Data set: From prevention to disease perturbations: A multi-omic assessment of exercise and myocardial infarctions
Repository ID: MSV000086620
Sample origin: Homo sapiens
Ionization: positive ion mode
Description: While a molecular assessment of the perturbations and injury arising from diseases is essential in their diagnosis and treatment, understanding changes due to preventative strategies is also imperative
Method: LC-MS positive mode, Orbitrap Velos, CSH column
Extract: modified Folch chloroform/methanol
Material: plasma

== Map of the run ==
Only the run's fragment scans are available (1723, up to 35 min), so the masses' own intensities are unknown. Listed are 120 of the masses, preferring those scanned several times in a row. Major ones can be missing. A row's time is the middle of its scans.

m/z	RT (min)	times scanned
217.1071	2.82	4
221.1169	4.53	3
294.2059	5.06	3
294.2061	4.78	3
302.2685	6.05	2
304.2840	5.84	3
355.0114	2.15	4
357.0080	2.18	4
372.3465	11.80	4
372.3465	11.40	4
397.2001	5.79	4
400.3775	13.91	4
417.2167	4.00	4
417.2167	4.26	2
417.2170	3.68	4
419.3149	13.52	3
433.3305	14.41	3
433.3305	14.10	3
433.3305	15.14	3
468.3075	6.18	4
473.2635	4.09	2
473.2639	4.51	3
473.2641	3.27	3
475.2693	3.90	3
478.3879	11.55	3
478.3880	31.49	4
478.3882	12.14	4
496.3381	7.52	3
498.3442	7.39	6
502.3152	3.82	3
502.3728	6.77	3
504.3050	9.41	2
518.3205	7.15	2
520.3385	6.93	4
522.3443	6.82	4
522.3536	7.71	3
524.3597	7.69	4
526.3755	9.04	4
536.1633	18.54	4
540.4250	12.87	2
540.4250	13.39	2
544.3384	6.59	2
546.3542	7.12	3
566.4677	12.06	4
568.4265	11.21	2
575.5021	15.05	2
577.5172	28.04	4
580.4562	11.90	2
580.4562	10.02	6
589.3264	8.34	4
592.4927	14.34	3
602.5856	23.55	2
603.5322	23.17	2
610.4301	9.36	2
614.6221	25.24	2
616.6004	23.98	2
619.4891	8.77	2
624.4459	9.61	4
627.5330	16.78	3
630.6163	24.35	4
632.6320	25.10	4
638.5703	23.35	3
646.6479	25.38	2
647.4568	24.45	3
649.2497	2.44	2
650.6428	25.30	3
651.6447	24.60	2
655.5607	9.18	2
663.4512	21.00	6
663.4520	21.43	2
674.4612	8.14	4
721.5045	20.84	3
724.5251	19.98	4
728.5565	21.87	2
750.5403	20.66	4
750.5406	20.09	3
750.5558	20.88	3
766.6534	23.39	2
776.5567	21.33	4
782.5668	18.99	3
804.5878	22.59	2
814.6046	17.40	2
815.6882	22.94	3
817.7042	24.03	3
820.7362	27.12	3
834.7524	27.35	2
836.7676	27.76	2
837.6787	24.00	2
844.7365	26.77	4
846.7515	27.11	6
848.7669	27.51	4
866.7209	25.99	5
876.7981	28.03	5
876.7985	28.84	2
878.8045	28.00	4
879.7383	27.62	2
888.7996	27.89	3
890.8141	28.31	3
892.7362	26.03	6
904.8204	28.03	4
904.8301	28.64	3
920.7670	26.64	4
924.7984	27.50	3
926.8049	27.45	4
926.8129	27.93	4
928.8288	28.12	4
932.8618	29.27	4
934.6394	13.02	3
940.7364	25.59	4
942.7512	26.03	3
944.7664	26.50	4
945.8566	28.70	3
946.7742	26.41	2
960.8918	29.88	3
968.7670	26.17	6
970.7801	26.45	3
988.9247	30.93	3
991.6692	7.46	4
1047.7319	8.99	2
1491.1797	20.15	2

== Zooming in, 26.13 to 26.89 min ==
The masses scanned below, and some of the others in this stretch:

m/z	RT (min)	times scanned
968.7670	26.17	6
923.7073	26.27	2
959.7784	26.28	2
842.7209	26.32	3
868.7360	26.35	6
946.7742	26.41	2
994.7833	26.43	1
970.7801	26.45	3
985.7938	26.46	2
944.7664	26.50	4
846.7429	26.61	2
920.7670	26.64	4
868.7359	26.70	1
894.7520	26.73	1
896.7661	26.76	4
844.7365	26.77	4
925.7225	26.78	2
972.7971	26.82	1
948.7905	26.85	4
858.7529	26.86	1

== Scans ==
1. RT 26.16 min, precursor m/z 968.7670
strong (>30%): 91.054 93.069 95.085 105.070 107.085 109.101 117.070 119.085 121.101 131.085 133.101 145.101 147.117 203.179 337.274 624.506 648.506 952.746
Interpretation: Lipid: TG 60:12 (C63H98O6, [M+NH4]+).
Peak formulas, by exact mass: 337.274 = C21H37O3+; 203.179 = C15H23+; 147.117 = C11H15+; 145.101 = C11H13+; 133.101 = C10H13+; 131.085 = C10H11+; 121.101 = C9H13+; 119.085 = C9H11+; 117.070 = C9H9+; 109.101 = C8H13+; 107.085 = C8H11+; 105.070 = C8H9+; 95.085 = C7H11+; 93.069 = C7H9+; 91.054 = C7H7+

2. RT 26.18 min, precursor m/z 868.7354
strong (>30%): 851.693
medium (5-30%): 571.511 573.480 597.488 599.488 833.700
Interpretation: Ion formula C55H98NO6+; adduct and structure open. A better scan would help confirm this.

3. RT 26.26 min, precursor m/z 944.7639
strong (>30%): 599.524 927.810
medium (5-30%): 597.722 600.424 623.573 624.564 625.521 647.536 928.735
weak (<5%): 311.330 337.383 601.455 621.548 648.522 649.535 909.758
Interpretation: Ion C61H102NO6+, likely [M+NH4]+ of C61H98O6; structure open. A better scan would help confirm this. (p = 0.87).
Peak formulas, by exact mass: 928.735 = C60H98NO6+ (CH4 lost); 648.522 = C39H70NO6+; 623.573 = C43H75O2+; 600.424 = C36H58NO6+; 599.524 = C36H71O6+; 337.383 = C24H49+

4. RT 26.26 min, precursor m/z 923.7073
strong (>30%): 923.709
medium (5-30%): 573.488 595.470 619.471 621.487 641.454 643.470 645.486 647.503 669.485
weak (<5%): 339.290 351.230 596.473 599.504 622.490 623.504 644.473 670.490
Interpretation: Best ion formula, uncertain: C59H96NaO6+.
Peak formulas, by exact mass: 923.709 = precursor; 623.504 = C41H67O4+; 599.504 = C39H67O4+; 573.488 = C37H65O4+; 351.230 = C22H32NaO2+; 339.290 = C21H39O3+

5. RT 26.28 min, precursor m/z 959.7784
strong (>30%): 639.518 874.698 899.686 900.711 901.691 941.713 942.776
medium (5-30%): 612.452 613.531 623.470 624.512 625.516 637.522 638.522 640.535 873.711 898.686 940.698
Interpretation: Best ion formula, uncertain: C61H103N2O6+. Another ion of the same compound would help confirm this.

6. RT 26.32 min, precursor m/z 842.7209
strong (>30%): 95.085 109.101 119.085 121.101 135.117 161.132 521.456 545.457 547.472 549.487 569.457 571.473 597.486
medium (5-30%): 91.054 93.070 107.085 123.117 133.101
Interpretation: triacylglycerol; TG 50:5; C53H92O6; [M+NH4]+. Sum composition; the individual chains are not resolved.
Peak formulas, by exact mass: 597.486 = C39H65O4+; 571.473 = C37H63O4+; 569.457 = C37H61O4+; 549.487 = C35H65O4+; 547.472 = C35H63O4+; 545.457 = C35H61O4+; 521.456 = C33H61O4+; 161.132 = C12H17+; 135.117 = C10H15+; 133.101 = C10H13+; 123.117 = C9H15+; 121.101 = C9H13+; 119.085 = C9H11+; 109.101 = C8H13+; 107.085 = C8H11+; 95.085 = C7H11+; 93.070 = C7H9+; 91.054 = C7H7+

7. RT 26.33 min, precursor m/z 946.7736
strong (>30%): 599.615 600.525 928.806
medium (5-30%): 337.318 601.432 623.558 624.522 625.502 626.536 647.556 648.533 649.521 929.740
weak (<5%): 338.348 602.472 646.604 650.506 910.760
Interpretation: Best ion formula, uncertain: C61H102NO6+. The selected precursor is its M+2 isotope peak.

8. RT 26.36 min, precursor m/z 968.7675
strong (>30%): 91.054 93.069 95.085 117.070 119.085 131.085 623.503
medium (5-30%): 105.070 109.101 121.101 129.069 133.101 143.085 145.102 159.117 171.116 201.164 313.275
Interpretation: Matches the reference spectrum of TG 60:12: C63H98O6, ion [M+NH4]+. Sum composition; the individual chains are not resolved.
Peak formulas, by exact mass: 623.503 = C41H67O4+; 313.275 = C22H35N+•; 201.164 = C15H21+; 171.116 = C13H15+; 159.117 = C12H15+; 145.102 = C11H13+; 143.085 = C11H11+; 133.101 = C10H13+; 131.085 = C10H11+; 129.069 = C10H9+; 121.101 = C9H13+; 119.085 = C9H11+; 117.070 = C9H9+; 109.101 = C8H13+; 105.070 = C8H9+; 95.085 = C7H11+; 93.069 = C7H9+; 91.054 = C7H7+

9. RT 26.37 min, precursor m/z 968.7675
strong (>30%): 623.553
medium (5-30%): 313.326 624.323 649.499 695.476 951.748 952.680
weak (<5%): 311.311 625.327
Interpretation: Ion C63H102NO6+, likely [M+NH4]+ of C63H98O6; structure open. (p = 0.92).
Peak formulas, by exact mass: 649.499 = C46H65O2+; 623.553 = C46H71+

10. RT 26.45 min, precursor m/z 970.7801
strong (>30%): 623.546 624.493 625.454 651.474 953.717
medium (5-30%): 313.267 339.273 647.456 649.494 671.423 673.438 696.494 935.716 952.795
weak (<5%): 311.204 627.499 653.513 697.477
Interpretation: Ion formula C63H104NO6+; adduct and structure open. A better scan would help confirm this.

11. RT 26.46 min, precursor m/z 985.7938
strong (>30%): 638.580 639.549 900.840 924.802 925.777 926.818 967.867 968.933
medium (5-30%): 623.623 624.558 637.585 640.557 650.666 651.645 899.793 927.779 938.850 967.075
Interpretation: Best ion formula, uncertain: C63H105N2O6+. Another ion of the same compound would help confirm this. (p = 0.77).
Peak formulas, by exact mass: 925.777 = C61H101N2O4+ (C2H4O2 lost); 924.802 = C62H104N2O3+•; 651.645 = C46H83O+; 640.557 = C46H72O+•; 639.549 = C46H71O+; 638.580 = C47H74+•; 637.585 = C39H77N2O4+; 623.623 = C43H79N2+

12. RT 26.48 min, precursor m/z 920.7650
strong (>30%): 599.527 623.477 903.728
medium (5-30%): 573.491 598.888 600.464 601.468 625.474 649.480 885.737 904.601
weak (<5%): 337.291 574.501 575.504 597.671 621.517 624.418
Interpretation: Best ion formula, uncertain: C59H102NO6+.

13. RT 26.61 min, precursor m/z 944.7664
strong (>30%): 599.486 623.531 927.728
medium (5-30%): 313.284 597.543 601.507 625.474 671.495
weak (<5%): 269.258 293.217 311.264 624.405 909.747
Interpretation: Best ion formula, uncertain: C61H102NO6+.

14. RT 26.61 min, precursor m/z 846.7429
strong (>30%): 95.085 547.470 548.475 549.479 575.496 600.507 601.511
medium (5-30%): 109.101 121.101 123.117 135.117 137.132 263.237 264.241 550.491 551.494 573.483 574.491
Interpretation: Ion formula C53H98NO6+; adduct and structure open. The selected precursor is its M+2 isotope peak.

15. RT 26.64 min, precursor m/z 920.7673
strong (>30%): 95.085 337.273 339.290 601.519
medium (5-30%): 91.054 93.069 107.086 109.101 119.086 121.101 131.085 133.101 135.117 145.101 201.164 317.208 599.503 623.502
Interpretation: [M+NH4]+ of TG 56:8, C59H98O6 (rule-based lipid annotation). Sum composition; the individual chains are not resolved.
Peak formulas, by exact mass: 623.502 = C41H67O4+; 601.519 = C39H69O4+; 599.503 = C39H67O4+; 339.290 = C21H39O3+; 337.273 = C21H37O3+; 201.164 = C15H21+; 145.101 = C11H13+; 135.117 = C10H15+; 133.101 = C10H13+; 131.085 = C10H11+; 121.101 = C9H13+; 119.086 = C9H11+; 109.101 = C8H13+; 107.086 = C8H11+; 95.085 = C7H11+; 93.069 = C7H9+; 91.054 = C7H7+

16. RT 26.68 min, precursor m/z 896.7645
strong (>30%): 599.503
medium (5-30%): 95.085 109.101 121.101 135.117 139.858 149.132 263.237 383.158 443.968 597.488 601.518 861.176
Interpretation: [M+NH4]+ of TG 54:6, C57H98O6 (rule-based lipid annotation).
Peak formulas, by exact mass: 601.518 = C39H69O4+; 599.503 = C39H67O4+; 597.488 = C39H65O4+; 263.237 = C18H31O+; 149.132 = C11H17+; 135.117 = C10H15+; 121.101 = C9H13+; 109.101 = C8H13+; 95.085 = C7H11+

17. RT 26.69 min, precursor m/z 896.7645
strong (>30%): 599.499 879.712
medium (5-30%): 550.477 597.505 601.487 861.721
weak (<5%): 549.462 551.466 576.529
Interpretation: triacylglycerol; TG 54:6; C57H98O6; [M+NH4]+. Only the total of carbons and double bonds is known.
Peak formulas, by exact mass: 551.466 = C34H63O5+

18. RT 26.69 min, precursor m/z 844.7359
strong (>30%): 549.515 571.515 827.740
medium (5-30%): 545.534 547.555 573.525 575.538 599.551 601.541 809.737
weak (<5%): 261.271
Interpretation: Best ion formula, uncertain: C53H98NO6+.

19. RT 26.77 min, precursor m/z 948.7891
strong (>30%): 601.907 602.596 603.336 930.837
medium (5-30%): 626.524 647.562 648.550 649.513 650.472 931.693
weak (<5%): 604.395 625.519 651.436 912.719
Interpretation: Best ion formula, uncertain: C61H104NO6+. The selected precursor is its M+2 isotope peak.

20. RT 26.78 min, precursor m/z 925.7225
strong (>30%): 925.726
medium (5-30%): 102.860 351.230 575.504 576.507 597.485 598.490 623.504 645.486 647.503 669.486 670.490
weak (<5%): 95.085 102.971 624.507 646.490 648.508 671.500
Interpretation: Ion C59H98NaO6+, likely [M+Na]+ of C59H98O6; structure open. (p = 0.97). Likely class: Glycerolipids.
Peak formulas, by exact mass: 925.726 = precursor; 669.486 = C43H66NaO4+; 623.504 = C41H67O4+; 575.504 = C37H67O4+; 351.230 = C22H32NaO2+; 95.085 = C7H11+

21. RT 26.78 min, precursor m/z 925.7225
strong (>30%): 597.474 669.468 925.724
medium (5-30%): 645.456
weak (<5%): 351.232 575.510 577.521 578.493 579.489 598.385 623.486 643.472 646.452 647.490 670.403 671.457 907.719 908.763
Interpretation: Ion formula C59H98NaO6+; adduct and structure open. A better scan would help confirm this.

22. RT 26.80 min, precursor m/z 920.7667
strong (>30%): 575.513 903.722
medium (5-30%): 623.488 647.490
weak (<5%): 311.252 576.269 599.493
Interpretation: Ion formula C59H102NO6+; adduct and structure open. (p = 0.98). Likely class: Glycerolipids.
Peak formulas, by exact mass: 647.490 = C42H65NO4+•

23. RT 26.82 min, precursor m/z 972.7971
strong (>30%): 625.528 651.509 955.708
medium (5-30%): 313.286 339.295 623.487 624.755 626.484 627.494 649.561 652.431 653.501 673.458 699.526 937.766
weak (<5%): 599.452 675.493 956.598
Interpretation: Best ion formula, uncertain: C63H106NO6+. Much of the strong signal is not assigned to this ion.

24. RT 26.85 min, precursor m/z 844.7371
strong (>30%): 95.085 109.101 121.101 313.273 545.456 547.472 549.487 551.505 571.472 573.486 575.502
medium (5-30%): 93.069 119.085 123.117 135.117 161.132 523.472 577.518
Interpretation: triacylglycerol; TG 50:4; C53H94O6; [M+NH4]+.
Peak formulas, by exact mass: 577.518 = C37H69O4+; 575.502 = C37H67O4+; 573.486 = C37H65O4+; 571.472 = C37H63O4+; 551.505 = C35H67O4+; 549.487 = C35H65O4+; 547.472 = C35H63O4+; 545.456 = C35H61O4+; 523.472 = C33H63O4+; 313.273 = C19H37O3+; 161.132 = C12H17+; 135.117 = C10H15+; 123.117 = C9H15+; 121.101 = C9H13+; 119.085 = C9H11+; 109.101 = C8H13+; 95.085 = C7H11+; 93.069 = C7H9+

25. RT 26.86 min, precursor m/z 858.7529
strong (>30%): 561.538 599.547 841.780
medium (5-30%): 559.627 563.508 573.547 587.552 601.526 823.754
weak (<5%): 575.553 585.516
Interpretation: Best ion formula, uncertain: C54H100NO6+.

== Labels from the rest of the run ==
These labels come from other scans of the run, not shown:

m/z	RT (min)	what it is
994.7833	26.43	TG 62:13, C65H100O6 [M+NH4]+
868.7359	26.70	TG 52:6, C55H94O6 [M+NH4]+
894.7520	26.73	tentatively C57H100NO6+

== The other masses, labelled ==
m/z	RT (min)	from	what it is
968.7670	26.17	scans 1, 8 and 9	TG 60:12, C63H98O6 [M+NH4]+
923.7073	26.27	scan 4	tentatively C59H96NaO6+
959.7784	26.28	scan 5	tentatively C61H103N2O6+
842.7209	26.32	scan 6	TG 50:5, C53H92O6 [M+NH4]+
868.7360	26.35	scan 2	probably C55H98NO6+
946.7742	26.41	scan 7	perhaps an isotope peak of C61H102NO6+
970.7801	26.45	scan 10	probably C63H104NO6+
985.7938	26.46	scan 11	tentatively C63H105N2O6+
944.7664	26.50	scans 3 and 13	probably C61H98O6 [M+NH4]+
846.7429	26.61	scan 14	perhaps an isotope peak of C53H98NO6+
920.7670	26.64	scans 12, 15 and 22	TG 56:8, C59H98O6 [M+NH4]+
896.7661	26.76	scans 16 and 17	TG 54:6, C57H98O6 [M+NH4]+
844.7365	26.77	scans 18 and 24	TG 50:4, C53H94O6 [M+NH4]+
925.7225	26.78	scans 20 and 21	probably C59H98O6 [M+Na]+
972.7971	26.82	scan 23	tentatively C63H106NO6+ (the spectrum may be mixed)
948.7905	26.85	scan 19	perhaps an isotope peak of C61H104NO6+
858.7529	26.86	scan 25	tentatively C54H100NO6+